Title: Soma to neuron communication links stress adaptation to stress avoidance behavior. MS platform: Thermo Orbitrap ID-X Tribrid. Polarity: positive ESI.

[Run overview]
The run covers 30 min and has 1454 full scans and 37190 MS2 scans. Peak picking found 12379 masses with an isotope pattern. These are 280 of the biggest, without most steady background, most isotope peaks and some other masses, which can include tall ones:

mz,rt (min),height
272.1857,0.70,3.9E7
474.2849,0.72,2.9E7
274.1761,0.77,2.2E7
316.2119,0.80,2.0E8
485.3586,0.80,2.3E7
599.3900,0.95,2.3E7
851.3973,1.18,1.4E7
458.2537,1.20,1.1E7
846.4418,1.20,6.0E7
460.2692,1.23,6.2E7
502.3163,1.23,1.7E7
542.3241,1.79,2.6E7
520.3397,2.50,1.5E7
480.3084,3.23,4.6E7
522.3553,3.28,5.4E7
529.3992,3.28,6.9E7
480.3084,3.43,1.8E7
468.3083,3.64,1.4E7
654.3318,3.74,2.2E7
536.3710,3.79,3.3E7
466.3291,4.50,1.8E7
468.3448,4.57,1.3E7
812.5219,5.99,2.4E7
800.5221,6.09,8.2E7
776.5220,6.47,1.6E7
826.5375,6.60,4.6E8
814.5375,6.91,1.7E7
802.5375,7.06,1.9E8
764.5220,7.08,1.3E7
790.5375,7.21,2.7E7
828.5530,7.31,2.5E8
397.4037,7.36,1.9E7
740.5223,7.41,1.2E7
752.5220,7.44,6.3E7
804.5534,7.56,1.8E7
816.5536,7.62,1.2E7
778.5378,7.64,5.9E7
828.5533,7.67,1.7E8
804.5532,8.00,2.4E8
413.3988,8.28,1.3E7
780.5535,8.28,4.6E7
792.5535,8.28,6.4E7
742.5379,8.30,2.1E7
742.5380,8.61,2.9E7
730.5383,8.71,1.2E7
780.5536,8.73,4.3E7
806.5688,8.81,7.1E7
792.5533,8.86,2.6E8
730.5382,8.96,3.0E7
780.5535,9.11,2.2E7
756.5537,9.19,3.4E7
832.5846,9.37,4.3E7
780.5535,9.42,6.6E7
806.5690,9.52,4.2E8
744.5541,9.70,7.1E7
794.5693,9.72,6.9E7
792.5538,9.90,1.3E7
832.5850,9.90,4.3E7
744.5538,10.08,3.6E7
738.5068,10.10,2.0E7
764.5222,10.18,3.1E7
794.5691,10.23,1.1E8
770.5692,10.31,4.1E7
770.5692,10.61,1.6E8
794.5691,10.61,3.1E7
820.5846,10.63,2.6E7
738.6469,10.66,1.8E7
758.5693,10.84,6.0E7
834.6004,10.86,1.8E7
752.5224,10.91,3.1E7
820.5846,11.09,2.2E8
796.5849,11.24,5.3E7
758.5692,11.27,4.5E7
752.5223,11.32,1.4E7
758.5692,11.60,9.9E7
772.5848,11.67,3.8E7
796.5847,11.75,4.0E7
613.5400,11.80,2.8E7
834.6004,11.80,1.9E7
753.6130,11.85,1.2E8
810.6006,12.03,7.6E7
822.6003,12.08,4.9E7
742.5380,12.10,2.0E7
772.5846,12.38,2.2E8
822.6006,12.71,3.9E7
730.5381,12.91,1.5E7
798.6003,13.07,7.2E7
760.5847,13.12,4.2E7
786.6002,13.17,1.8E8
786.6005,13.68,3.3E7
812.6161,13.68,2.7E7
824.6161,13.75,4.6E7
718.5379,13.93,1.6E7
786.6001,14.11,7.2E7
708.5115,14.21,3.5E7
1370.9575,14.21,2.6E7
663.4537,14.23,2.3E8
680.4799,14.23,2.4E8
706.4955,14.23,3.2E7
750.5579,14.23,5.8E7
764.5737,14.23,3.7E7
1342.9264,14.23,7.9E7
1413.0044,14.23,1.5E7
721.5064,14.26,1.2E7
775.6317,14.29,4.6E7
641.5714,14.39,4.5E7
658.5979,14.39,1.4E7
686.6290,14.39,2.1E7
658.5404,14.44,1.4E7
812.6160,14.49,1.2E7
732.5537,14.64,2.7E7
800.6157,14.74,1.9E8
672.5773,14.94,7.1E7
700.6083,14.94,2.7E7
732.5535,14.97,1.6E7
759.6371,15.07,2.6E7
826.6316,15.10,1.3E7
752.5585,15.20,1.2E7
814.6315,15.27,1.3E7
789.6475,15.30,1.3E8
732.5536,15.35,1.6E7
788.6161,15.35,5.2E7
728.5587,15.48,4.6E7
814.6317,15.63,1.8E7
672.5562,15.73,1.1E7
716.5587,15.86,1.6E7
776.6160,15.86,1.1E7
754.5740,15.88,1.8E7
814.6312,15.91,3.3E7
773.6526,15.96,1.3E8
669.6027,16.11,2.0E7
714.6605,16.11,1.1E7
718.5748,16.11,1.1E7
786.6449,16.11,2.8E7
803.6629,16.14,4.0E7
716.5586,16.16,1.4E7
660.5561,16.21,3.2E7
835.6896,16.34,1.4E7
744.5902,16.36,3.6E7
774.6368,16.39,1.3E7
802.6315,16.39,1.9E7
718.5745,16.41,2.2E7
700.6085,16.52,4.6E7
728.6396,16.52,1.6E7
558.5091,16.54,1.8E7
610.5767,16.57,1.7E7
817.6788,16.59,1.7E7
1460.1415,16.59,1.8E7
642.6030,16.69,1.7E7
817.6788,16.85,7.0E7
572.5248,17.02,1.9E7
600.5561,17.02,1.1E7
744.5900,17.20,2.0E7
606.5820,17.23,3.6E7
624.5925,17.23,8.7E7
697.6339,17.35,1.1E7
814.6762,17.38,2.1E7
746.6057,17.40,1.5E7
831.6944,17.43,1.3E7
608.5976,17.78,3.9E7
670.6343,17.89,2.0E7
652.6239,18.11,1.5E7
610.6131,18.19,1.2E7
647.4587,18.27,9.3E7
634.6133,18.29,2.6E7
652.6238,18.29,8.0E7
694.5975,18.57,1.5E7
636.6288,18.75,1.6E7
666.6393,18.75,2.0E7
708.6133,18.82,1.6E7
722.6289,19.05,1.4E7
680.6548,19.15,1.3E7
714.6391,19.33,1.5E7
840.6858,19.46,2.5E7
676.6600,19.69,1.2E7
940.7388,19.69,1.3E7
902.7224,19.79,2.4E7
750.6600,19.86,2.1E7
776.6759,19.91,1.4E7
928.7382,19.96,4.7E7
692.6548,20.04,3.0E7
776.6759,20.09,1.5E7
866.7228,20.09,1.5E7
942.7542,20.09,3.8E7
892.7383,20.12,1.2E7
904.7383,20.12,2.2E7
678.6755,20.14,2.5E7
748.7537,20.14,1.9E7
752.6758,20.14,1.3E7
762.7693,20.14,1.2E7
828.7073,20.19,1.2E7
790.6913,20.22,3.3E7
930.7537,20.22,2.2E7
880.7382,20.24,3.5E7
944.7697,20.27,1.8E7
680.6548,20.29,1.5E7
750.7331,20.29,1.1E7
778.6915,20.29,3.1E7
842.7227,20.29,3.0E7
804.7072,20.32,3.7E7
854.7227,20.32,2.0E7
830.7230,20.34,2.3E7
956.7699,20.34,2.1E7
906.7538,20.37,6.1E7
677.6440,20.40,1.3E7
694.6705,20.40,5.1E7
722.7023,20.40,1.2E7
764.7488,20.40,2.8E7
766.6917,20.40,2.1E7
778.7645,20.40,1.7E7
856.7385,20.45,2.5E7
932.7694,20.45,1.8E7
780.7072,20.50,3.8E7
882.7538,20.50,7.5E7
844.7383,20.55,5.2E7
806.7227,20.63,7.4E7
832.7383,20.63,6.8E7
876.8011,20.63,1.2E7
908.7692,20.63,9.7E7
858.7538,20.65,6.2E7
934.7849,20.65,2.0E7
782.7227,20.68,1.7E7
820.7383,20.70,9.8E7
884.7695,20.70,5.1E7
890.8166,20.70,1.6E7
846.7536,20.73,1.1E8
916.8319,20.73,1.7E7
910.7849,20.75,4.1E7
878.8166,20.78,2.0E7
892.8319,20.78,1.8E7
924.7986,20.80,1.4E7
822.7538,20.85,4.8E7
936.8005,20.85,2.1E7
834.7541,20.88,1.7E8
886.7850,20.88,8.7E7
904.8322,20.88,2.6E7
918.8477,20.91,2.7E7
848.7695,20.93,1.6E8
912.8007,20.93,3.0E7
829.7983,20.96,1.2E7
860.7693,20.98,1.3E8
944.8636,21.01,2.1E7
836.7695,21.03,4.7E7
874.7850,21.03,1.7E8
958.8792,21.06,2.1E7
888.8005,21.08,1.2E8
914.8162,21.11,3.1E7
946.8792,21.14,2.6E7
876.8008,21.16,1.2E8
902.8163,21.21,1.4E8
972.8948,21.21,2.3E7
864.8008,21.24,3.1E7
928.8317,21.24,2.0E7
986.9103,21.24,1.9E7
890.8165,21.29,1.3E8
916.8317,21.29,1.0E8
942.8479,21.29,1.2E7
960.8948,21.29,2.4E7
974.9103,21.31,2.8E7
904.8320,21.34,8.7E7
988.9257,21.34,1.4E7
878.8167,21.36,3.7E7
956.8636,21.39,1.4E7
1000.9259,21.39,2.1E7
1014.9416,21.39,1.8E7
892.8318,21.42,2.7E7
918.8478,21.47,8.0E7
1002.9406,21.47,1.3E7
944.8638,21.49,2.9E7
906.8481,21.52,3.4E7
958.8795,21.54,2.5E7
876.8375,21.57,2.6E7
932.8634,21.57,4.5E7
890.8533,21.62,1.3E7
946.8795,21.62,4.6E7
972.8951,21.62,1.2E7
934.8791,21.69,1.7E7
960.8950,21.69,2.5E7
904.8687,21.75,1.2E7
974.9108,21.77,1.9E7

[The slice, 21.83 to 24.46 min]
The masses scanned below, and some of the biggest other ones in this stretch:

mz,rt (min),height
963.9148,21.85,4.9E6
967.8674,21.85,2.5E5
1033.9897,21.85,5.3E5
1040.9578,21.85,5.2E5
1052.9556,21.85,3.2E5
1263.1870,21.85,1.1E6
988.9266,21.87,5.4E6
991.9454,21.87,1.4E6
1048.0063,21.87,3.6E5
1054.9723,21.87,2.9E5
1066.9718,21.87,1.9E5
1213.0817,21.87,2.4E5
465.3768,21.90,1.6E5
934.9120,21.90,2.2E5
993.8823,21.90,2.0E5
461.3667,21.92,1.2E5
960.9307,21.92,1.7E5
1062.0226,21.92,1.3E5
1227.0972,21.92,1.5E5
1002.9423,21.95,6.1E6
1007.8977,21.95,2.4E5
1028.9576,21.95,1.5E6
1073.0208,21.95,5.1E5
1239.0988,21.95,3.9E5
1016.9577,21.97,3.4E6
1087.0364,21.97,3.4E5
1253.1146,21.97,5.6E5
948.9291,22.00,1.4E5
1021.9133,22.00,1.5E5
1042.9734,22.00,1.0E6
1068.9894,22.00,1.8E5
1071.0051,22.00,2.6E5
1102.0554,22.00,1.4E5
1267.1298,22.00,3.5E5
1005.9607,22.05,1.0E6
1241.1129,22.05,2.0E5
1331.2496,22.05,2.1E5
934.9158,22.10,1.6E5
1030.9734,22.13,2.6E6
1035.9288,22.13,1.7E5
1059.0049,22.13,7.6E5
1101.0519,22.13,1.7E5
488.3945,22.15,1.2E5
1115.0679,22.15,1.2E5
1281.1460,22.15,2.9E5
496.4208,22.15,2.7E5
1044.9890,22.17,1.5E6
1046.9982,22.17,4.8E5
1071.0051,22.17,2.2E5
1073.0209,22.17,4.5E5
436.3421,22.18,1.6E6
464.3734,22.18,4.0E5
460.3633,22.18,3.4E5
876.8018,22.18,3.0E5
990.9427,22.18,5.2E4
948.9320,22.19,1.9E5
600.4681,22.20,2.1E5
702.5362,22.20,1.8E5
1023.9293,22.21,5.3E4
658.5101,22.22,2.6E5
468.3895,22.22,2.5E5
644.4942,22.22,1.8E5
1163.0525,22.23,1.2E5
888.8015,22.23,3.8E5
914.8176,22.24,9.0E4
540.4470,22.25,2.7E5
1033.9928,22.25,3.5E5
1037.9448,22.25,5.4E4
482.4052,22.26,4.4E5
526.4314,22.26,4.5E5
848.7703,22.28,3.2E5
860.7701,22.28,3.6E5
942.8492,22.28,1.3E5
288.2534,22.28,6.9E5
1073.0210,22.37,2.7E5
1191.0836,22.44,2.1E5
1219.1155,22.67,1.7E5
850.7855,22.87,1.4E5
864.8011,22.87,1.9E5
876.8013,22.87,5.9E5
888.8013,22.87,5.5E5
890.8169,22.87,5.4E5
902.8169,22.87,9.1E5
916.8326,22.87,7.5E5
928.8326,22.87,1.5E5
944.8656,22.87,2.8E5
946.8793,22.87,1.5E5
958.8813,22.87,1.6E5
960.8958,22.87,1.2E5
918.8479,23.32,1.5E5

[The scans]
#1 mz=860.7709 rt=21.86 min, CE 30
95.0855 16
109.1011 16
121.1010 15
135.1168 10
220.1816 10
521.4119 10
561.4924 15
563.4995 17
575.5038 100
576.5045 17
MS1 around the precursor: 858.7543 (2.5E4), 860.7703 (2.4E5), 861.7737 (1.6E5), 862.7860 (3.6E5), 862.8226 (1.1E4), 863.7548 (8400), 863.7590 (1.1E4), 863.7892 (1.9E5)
Lipid: TG 51:3 (C54H98O6, [M+NH4]+). Only the total of carbons and double bonds is known.
Peak assignments:
- 95.0855 = C7H11+
- 109.1011 = C8H13+
- 121.1010 = C9H13+
- 135.1168 = C10H15+
- 575.5038 = C37H67O4+

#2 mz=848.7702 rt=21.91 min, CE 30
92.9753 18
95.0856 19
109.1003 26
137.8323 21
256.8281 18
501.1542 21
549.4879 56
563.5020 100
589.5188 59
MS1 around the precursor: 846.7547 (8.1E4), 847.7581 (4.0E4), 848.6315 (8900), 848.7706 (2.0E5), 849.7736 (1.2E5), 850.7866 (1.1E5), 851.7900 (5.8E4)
Lipid: TG 50:2 (C53H98O6, [M+NH4]+).
Peak assignments:
- 95.0856 = C7H11+
- 109.1003 = C8H13+
- 549.4879 = C35H65O4+
- 563.5020 = C36H67O4+
- 589.5188 = C38H69O4+

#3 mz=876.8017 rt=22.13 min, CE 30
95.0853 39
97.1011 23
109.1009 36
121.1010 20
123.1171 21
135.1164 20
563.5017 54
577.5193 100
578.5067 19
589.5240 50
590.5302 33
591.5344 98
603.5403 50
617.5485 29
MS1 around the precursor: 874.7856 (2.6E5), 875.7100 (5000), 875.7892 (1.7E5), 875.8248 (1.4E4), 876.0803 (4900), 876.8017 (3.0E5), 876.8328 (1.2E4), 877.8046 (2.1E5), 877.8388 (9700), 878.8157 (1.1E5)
[M+NH4]+ of TG 52:2, C55H102O6 (rule-based lipid annotation).
Peak assignments:
- 95.0853 = C7H11+
- 97.1011 = C7H13+
- 109.1009 = C8H13+
- 121.1010 = C9H13+
- 123.1171 = C9H15+
- 135.1164 = C10H15+
- 563.5017 = C36H67O4+
- 577.5193 = C37H69O4+
- 591.5344 = C38H71O4+
- 617.5485 = C40H73O4+

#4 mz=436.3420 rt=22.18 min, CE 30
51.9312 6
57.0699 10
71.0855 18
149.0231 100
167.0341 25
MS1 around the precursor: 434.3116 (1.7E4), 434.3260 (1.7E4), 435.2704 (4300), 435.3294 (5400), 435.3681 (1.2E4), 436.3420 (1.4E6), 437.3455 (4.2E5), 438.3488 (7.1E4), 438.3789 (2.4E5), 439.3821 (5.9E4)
Likely formula C26H42O4 ([M+NH4]+, ion C26H46NO4+).
Peak assignments:
- 57.0699 = C4H9+
- 71.0855 = C5H11+
- 149.0231 = C8H5O3+
- 167.0341 = C8H7O4+
Possible structures for C26H42O4 [M+NH4]+ (probability):
- 11% Dinonyl phthalate, CCCCCCCCCOC(=O)c1ccccc1C(=O)OCCCCCCCCC
- 5% Octyl decyl phthalate, CCCCCCCCCCOC(=O)c1ccccc1C(=O)OCCCCCCCC
- 4% 1-O-heptyl 2-O-undecyl benzene-1,2-dicarboxylate, CCCCCCCCCCCOC(=O)c1ccccc1C(=O)OCCCCCCC
- 3% bis(2-ethylheptyl) benzene-1,2-dicarboxylate, CCCCCC(CC)COC(=O)c1ccccc1C(=O)OCC(CC)CCCCC
- 77% none of these

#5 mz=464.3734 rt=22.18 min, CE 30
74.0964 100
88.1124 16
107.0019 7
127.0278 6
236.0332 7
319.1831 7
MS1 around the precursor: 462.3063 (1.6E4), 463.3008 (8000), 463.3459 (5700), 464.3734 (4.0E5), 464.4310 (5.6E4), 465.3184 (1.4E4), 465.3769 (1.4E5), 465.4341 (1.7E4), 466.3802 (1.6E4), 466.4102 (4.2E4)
Ion formula probably C28H50NO4+.
Peak assignments:
- 74.0964 = C4H12N+
- 88.1124 = C5H14N+

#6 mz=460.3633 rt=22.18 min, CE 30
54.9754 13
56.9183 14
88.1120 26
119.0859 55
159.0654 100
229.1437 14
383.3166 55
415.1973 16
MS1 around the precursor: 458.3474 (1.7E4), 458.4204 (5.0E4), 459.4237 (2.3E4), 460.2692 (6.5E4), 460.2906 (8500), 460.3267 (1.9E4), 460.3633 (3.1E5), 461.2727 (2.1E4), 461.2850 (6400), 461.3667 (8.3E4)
Composition C25H50NO6+; not identified further.
Peak assignments:
- 119.0859 = C9H11+
- 159.0654 = C7H11O4+
- 229.1437 = C12H21O4+

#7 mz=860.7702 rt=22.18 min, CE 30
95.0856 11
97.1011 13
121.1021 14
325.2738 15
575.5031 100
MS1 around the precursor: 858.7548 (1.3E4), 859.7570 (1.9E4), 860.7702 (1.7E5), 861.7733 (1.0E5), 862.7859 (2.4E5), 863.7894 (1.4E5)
[M+NH4]+ of TG 51:3, C54H98O6 (rule-based lipid annotation).
Peak assignments:
- 95.0856 = C7H11+
- 97.1011 = C7H13+
- 325.2738 = C20H37O3+
- 575.5031 = C37H67O4+

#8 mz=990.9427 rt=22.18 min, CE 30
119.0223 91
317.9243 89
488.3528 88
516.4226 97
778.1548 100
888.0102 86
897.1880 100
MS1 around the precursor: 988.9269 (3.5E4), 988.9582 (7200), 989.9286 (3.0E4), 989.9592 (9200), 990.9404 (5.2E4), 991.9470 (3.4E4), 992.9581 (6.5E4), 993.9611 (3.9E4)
Ion formula probably C63H124NO6+. Much of the strong signal is not assigned to this ion.

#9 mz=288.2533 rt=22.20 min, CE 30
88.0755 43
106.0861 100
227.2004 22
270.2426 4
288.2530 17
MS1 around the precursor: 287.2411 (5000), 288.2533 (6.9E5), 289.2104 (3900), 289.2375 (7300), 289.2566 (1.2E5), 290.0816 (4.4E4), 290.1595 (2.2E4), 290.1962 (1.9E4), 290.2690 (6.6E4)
C16H33NO3, seen as [M+H]+. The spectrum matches Lauryl diethanolamide, C(CO)N(CCO)C(=O)CCCCCCCCCCC (MSI level 2). Branching and double-bond position are not determined by this spectrum.
Peak assignments:
- 88.0755 = C4H10NO+
- 106.0861 = C4H12NO2+
- 227.2004 = C14H27O2+
- 270.2426 = C16H32NO2+
- 288.2530 = C16H34NO3+ (precursor)

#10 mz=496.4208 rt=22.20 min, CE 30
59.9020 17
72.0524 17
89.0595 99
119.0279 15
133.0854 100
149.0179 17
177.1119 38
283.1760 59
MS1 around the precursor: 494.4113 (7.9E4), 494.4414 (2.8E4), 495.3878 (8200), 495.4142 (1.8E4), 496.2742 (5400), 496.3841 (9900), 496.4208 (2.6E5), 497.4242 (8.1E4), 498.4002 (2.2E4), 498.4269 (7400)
Likely formula C26H54O7 ([M+NH4]+, ion C26H58NO7+).

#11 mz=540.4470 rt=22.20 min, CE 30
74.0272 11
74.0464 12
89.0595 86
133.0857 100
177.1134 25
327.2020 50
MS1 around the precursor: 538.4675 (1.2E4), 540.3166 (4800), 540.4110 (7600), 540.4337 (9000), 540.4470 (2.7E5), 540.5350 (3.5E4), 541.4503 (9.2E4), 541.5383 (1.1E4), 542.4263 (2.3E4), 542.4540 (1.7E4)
Tentatively CCCCCCCCCCCCCCOCCOCCOCCOCCOCCOCCOCCO or a related isomer (C28H58O8, [M+NH4]+). Class: Organooxygen compounds.

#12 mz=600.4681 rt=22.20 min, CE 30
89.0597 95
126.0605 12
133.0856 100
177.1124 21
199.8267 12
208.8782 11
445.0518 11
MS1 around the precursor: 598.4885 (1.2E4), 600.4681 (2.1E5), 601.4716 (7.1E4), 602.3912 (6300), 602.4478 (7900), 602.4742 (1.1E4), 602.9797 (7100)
[M+NH4]+ of C30H62O10; probably Polidocanol, CCCCCCCCCCCCOCCOCCOCCOCCOCCOCCOCCOCCOCCO or a near isomer.
Peak assignments:
- 89.0597 = C4H9O2+
- 133.0856 = C6H13O3+
- 177.1124 = C8H17O4+

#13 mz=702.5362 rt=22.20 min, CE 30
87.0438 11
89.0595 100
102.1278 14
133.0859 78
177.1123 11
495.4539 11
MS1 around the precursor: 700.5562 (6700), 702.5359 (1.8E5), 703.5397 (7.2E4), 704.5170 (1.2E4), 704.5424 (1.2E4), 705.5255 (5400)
Ion formula probably C35H76NO12+.
Peak assignments:
- 87.0438 = C4H7O2+
- 89.0595 = C4H9O2+
- 133.0859 = C6H13O3+
- 177.1123 = C8H17O4+
Possible structures for C35H72O12 [M+NH4]+ (probability):
- 41% CCCCCCCCCCCCCOCCOCCOCCOCCOCCOCCOCCOCCOCCOCCOCCO
- 59% none of these

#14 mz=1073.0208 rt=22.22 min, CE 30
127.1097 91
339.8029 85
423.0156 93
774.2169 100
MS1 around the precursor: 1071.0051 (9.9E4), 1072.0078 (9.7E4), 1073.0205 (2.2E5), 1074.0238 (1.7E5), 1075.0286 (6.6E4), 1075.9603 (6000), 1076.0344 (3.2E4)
Composition C69H134NO6+; not identified further. This scan alone may not settle the call. Much of the strong signal is not assigned to this ion.

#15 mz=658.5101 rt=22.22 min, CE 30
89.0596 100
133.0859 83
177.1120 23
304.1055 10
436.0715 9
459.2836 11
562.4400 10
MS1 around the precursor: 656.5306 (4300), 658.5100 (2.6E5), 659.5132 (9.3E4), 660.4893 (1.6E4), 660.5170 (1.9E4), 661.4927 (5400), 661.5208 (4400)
Likely formula C33H68O11 ([M+NH4]+, ion C33H72NO11+). Class: Organooxygen compounds.
Peak assignments:
- 89.0596 = C4H9O2+
- 133.0859 = C6H13O3+
- 177.1120 = C8H17O4+
Possible structures for C33H68O11 [M+NH4]+ (probability):
- 23% C13-Alcohol-10-ethoxylate, CCCCCCCCCCCCCOCCOCCOCCOCCOCCOCCOCCOCCOCCOCCO
- 20% CCCCCCCCCCCC(C)OCCOCCOCCOCCOCCOCCOCCOCCOCCOCCO
- 5% CC(C)CCCCCCCCCCOCCOCCOCCOCCOCCOCCOCCOCCOCCOCCO
- 52% none of these

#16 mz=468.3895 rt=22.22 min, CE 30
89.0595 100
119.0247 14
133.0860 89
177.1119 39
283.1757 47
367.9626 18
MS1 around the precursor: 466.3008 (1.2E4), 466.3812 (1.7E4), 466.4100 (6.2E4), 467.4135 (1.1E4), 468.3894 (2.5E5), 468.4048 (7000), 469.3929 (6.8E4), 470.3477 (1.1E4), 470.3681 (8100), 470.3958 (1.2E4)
Likely formula C24H50O7 ([M+NH4]+, ion C24H54NO7+).
Possible structures for C24H50O7 [M+NH4]+ (probability):
- 15% Hexaethylene glycol monododecyl ether, CCCCCCCCCCCCOCCOCCOCCOCCOCCOCCO
- 5% CCCCCCCCCCC(C)OCCOCCOCCOCCOCCOCCO (in silico)
- 4% CCCCCCCC(CCCC)OCCOCCOCCOCCOCCOCCO
- 76% none of these

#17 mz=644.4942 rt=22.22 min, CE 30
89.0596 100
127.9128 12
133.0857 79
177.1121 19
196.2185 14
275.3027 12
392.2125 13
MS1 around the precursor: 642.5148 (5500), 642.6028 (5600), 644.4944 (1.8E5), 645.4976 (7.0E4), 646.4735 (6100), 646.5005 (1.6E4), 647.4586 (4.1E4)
Likely formula C32H66O11 ([M+NH4]+, ion C32H70NO11+).
Peak assignments:
- 89.0596 = C4H9O2+
- 133.0857 = C6H13O3+
- 177.1121 = C8H17O4+
Possible structures for C32H66O11 [M+NH4]+ (probability):
- 37% CCCCCCCCCCCCOCCOCCOCCOCCOCCOCCOCCOCCOCCOCCO
- 6% CC(C)CC(C)CC(CC(C)C)OCCOCCOCCOCCOCCOCCOCCOCCOCCOCCO
- 4% CCCCCCCCCCC(C)OCCOCCOCCOCCOCCOCCOCCOCCOCCOCCO (in silico)
- 53% none of these

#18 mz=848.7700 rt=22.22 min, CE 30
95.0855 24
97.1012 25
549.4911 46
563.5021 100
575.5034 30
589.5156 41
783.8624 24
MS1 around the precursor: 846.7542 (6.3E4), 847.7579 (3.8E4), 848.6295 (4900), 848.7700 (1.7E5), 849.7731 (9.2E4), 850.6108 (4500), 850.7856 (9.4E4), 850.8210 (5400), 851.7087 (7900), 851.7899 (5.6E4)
Level 3: TG 50:2 | C53H98O6 | [M+NH4]+. Sum composition; the individual chains are not resolved.
Peak assignments:
- 95.0855 = C7H11+
- 97.1012 = C7H13+
- 563.5021 = C36H67O4+
- 575.5034 = C37H67O4+

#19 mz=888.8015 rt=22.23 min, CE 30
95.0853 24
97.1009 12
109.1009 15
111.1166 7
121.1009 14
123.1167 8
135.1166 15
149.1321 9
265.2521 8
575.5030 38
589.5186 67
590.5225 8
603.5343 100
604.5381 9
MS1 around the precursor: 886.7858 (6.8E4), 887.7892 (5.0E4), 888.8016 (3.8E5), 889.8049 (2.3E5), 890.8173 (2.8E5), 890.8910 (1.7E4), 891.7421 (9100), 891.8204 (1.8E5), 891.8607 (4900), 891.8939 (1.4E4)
triacylglycerol; TG 53:3; C56H102O6; [M+NH4]+.
Peak assignments:
- 95.0853 = C7H11+
- 97.1009 = C7H13+
- 109.1009 = C8H13+
- 111.1166 = C8H15+
- 121.1009 = C9H13+
- 123.1167 = C9H15+
- 135.1166 = C10H15+
- 149.1321 = C11H17+
- 265.2521 = C18H33O+
- 575.5030 = C37H67O4+
- 589.5186 = C38H69O4+
- 603.5343 = C39H71O4+

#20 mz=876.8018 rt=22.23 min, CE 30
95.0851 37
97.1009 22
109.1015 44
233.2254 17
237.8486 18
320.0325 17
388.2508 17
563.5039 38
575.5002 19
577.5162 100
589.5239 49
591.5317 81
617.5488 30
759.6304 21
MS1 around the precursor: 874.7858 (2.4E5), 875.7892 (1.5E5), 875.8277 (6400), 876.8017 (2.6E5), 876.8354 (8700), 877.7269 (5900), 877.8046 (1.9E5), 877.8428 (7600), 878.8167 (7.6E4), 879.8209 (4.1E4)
triacylglycerol; TG 52:2; C55H102O6; [M+NH4]+. Only the total of carbons and double bonds is known.
Peak assignments:
- 95.0851 = C7H11+
- 97.1009 = C7H13+
- 109.1015 = C8H13+
- 233.2254 = C17H29+
- 563.5039 = C36H67O4+
- 617.5488 = C40H73O4+

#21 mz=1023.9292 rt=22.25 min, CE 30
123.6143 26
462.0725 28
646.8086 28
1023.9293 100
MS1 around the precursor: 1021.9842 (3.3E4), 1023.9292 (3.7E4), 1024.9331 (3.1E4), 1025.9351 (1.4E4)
Composition C65H124NaO6+; not identified further. Another ion of the same compound would help confirm this.

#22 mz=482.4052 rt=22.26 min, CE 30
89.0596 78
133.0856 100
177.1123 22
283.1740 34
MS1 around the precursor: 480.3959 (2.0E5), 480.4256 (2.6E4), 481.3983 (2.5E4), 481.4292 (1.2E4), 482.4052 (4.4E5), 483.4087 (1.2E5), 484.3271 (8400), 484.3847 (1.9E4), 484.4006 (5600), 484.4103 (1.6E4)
Likely formula C25H52O7 ([M+NH4]+, ion C25H56NO7+).
Peak assignments:
- 283.1740 = C12H27O7+
Possible structures for C25H52O7 [M+NH4]+ (probability):
- 28% CCCCCCCCCCCCCOCCOCCOCCOCCOCCOCCO
- 6% CCCCCCCCCCCC(C)OCCOCCOCCOCCOCCOCCO (in silico)
- 66% none of these

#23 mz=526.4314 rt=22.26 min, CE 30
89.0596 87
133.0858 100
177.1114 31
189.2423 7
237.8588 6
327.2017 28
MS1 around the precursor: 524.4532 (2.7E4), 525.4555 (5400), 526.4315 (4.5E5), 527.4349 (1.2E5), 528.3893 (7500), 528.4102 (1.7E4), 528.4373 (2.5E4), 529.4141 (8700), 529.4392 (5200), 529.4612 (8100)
Likely formula C27H56O8 ([M+NH4]+, ion C27H60NO8+).
Peak assignments:
- 327.2017 = C14H31O8+
Possible structures for C27H56O8 [M+NH4]+ (probability):
- 19% CCCCCCCCCCCCCOCCOCCOCCOCCOCCOCCOCCO
- 10% CCCCCCCCCCCC(C)OCCOCCOCCOCCOCCOCCOCCO (in silico)
- 71% none of these

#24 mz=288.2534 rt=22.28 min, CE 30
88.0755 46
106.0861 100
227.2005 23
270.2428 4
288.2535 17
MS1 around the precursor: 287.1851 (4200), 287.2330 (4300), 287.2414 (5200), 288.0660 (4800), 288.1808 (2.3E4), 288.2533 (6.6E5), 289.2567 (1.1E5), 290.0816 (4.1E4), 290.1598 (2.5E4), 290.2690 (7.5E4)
Level 2: Lauryl diethanolamide | C16H33NO3 | [M+H]+ | CCCCCCCCCCCC(=O)N(CCO)CCO The spectrum does not place double bonds or branches.
Peak assignments:
- 88.0755 = C4H10NO+
- 106.0861 = C4H12NO2+
- 227.2005 = C14H27O2+
- 270.2428 = C16H32NO2+
- 288.2535 = C16H34NO3+ (precursor)

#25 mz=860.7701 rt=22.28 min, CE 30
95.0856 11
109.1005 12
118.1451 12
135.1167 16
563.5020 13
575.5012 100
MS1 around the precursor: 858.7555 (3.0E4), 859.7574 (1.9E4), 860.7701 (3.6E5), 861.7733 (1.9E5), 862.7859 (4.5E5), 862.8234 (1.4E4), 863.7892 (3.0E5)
Lipid: TG 51:3 (C54H98O6, [M+NH4]+). Sum composition; the individual chains are not resolved.
Peak assignments:
- 95.0856 = C7H11+
- 109.1005 = C8H13+
- 135.1167 = C10H15+
- 563.5020 = C36H67O4+
- 575.5012 = C37H67O4+

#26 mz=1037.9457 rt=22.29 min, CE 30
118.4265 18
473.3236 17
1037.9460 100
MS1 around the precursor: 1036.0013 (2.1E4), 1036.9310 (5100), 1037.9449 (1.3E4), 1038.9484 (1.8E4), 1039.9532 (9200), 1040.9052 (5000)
Composition C66H126NaO6+; not identified further. Another ion of the same compound would help confirm this.

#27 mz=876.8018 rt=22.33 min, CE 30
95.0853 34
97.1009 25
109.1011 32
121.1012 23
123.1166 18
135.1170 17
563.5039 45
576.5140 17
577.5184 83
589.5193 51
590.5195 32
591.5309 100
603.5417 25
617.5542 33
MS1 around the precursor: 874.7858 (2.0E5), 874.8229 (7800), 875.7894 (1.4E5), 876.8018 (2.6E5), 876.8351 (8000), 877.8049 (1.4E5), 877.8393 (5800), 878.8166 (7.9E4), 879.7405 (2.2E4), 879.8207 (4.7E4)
Composition C55H106NO6+; not identified further.
Peak assignments:
- 95.0853 = C7H11+
- 97.1009 = C7H13+
- 109.1011 = C8H13+
- 121.1012 = C9H13+
- 123.1166 = C9H15+
- 135.1170 = C10H15+
- 563.5039 = C36H67O4+
- 577.5184 = C37H69O4+
- 589.5193 = C38H69O4+

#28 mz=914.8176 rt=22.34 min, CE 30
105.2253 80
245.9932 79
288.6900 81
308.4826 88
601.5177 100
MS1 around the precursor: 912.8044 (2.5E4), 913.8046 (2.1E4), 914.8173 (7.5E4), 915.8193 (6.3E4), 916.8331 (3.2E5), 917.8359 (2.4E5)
Likely formula C58H104O6 ([M+NH4]+, ion C58H108NO6+). Much of the strong signal is not assigned to this ion.

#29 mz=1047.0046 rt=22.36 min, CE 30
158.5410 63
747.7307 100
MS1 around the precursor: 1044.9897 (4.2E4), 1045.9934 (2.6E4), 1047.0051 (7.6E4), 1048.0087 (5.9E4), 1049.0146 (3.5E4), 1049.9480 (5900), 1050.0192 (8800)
Ion formula probably C67H132NO6+. This scan alone may not settle the call.

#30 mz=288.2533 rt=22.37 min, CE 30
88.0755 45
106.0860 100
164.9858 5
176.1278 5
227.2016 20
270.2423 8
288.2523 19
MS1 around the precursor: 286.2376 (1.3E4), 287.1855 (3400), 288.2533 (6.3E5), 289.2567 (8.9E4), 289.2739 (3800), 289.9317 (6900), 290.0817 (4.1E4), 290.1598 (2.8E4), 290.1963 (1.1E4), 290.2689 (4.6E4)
[M+H]+ of C16H33NO3: Lauryl diethanolamide, CCCCCCCCCCCC(=O)N(CCO)CCO, or an isomer much like it.
Peak assignments:
- 88.0755 = C4H10NO+
- 106.0860 = C4H12NO2+
- 176.1278 = C8H18NO3+
- 270.2423 = C16H32NO2+
- 288.2523 = C16H34NO3+ (precursor)
Possible structures for C16H33NO3 [M+H]+ (probability):
- 16% Lauryl diethanolamide, CCCCCCCCCCCC(=O)N(CCO)CCO
- 84% none of these

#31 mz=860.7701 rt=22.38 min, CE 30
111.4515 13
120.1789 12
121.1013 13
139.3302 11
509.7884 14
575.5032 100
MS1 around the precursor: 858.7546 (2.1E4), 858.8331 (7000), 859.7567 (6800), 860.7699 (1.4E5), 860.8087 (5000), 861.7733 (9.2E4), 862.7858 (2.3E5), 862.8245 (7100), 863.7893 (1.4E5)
Likely formula C54H98O6 ([M+NH4]+, ion C54H102NO6+).
Peak assignments:
- 121.1013 = C9H13+
- 575.5032 = C37H67O4+

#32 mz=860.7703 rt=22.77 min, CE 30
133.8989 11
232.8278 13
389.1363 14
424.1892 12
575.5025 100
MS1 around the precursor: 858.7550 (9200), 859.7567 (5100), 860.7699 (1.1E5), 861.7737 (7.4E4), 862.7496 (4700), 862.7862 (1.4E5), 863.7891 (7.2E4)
[M+NH4]+ of TG 51:3, C54H98O6 (rule-based lipid annotation).
Peak assignments:
- 575.5025 = C37H67O4+

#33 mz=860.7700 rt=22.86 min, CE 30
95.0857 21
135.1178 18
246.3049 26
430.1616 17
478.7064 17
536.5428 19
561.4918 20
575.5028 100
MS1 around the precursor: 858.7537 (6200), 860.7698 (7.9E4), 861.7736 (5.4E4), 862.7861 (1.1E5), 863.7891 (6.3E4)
Level 3: TG 51:3 | C54H98O6 | [M+NH4]+.
Peak assignments:
- 95.0857 = C7H11+
- 575.5028 = C37H67O4+

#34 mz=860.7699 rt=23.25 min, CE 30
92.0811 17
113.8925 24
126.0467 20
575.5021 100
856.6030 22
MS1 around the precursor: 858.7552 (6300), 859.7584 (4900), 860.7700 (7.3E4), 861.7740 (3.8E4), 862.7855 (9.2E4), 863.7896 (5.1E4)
[M+NH4]+ of TG 51:3, C54H98O6 (rule-based lipid annotation). Only the total of carbons and double bonds is known.
Peak assignments:
- 126.0467 = C10H6+•
- 575.5021 = C37H67O4+

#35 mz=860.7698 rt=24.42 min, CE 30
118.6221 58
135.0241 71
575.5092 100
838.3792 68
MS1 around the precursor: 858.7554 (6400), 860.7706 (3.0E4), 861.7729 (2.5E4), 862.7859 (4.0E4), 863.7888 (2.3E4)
Ion formula probably C54H102NO6+.

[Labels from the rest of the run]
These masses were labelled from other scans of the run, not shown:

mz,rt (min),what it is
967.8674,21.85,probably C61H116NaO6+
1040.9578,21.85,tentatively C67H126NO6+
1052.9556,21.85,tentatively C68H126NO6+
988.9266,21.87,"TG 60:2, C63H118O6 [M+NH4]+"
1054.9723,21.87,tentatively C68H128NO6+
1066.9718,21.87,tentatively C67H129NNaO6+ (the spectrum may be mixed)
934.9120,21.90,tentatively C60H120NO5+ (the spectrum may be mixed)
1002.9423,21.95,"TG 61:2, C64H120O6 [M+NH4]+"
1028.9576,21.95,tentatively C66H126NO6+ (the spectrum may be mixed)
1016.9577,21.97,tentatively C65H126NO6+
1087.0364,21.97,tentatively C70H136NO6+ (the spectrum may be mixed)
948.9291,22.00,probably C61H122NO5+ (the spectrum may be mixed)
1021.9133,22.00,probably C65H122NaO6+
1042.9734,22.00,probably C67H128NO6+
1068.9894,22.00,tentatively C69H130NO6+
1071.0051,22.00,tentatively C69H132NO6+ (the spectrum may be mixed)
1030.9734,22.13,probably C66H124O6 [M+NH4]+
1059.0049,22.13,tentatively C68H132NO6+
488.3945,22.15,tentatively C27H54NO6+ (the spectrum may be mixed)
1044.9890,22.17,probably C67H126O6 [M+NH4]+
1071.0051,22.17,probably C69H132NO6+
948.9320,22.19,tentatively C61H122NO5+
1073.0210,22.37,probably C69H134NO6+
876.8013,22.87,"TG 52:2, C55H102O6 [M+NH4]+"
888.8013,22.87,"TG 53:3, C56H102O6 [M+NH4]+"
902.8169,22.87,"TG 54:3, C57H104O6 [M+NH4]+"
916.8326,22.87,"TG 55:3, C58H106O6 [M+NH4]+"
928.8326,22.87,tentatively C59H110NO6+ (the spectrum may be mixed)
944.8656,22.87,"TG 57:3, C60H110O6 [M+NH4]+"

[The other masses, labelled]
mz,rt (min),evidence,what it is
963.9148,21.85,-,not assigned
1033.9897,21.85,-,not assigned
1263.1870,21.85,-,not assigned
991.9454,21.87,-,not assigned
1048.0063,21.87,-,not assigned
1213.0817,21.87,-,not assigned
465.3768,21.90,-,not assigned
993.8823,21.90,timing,probably [M+Na]+ of the molecule that gives 988.9266 (TG 60:2)
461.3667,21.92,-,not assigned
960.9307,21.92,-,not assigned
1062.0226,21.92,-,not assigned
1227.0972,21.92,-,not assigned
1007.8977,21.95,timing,probably [M+Na]+ of the molecule that gives 1002.9423 (TG 61:2)
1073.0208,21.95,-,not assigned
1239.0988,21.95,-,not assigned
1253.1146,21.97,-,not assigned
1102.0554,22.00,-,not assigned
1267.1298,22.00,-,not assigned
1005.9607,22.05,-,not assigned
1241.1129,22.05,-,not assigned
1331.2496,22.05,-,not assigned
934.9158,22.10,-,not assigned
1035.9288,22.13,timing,probably [M+Na]+ of the molecule that gives 1030.9734 (C66H124O6)
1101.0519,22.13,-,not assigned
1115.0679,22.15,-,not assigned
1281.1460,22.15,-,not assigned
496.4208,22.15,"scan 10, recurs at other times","probably C26H54O7 [M+NH4]+ (perhaps background, or a peak's tail)"
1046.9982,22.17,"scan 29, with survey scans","probably an isotope peak of 1044.9890, and not the ion that its scan alone suggests"
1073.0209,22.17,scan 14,probably C69H134NO6+ (the spectrum may be mixed)
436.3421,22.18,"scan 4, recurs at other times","probably C26H42O4 [M+NH4]+ (perhaps background, or a peak's tail)"
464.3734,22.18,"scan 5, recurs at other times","tentatively C28H50NO4+ (perhaps background, or a peak's tail)"
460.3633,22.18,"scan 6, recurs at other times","C25H50NO6+ (perhaps background, or a peak's tail)"
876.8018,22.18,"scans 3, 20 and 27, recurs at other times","TG 52:2, C55H102O6 [M+NH4]+ (perhaps background, or a peak's tail)"
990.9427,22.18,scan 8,tentatively C63H124NO6+ (the spectrum may be mixed)
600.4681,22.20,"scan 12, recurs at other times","likely Polidocanol or an isomer, C30H62O10 [M+NH4]+, usually a lab contaminant (perhaps background, or a peak's tail)"
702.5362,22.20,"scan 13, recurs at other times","tentatively C35H76NO12+ (perhaps background, or a peak's tail)"
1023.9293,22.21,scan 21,probably C65H124NaO6+
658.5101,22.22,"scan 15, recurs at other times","probably C33H68O11 [M+NH4]+ (perhaps background, or a peak's tail)"
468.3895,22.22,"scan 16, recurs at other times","probably C24H50O7 [M+NH4]+ (perhaps background, or a peak's tail)"
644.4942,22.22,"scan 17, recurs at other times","probably C32H66O11 [M+NH4]+ (perhaps background, or a peak's tail)"
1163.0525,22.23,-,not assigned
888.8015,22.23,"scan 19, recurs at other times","TG 53:3, C56H102O6 [M+NH4]+ (perhaps background, or a peak's tail)"
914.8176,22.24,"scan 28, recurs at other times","probably C58H104O6 [M+NH4]+ (the spectrum may be mixed) (perhaps background, or a peak's tail)"
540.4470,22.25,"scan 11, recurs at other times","tentatively CCCCCCCCCCCCCCOCCOCCOCCOCCOCCOCCOCCO or an isomer, C28H58O8 [M+NH4]+, usually a lab contaminant (perhaps background, or a peak's tail)"
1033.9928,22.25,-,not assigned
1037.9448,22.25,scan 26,probably C66H126NaO6+
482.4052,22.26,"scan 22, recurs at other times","probably C25H52O7 [M+NH4]+ (perhaps background, or a peak's tail)"
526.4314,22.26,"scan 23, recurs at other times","probably C27H56O8 [M+NH4]+ (perhaps background, or a peak's tail)"
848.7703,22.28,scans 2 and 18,"TG 50:2, C53H98O6 [M+NH4]+"
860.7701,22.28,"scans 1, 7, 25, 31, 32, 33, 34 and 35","TG 51:3, C54H98O6 [M+NH4]+"
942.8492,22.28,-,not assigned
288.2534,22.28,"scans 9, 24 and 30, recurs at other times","putatively Lauryl diethanolamide or an isomer, C16H33NO3 [M+H]+, usually a lab contaminant (perhaps background, or a peak's tail)"
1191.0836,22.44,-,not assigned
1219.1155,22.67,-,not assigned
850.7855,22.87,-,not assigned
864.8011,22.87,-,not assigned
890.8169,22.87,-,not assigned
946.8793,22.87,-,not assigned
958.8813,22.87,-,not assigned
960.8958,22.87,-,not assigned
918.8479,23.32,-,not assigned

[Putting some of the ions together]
- At 21.87 min, 2 masses probably come from one molecule, TG 60:2 (C63H118O6): 988.9266 [M+NH4]+ and 993.8823 [M+Na]+.
- At 21.95 min, 2 masses probably come from one molecule, TG 61:2 (C64H120O6): 1002.9423 [M+NH4]+ and 1007.8977 [M+Na]+.
- At 22.13 min, 2 masses probably come from one molecule, C66H124O6: 1030.9734 [M+NH4]+ and 1035.9288 [M+Na]+.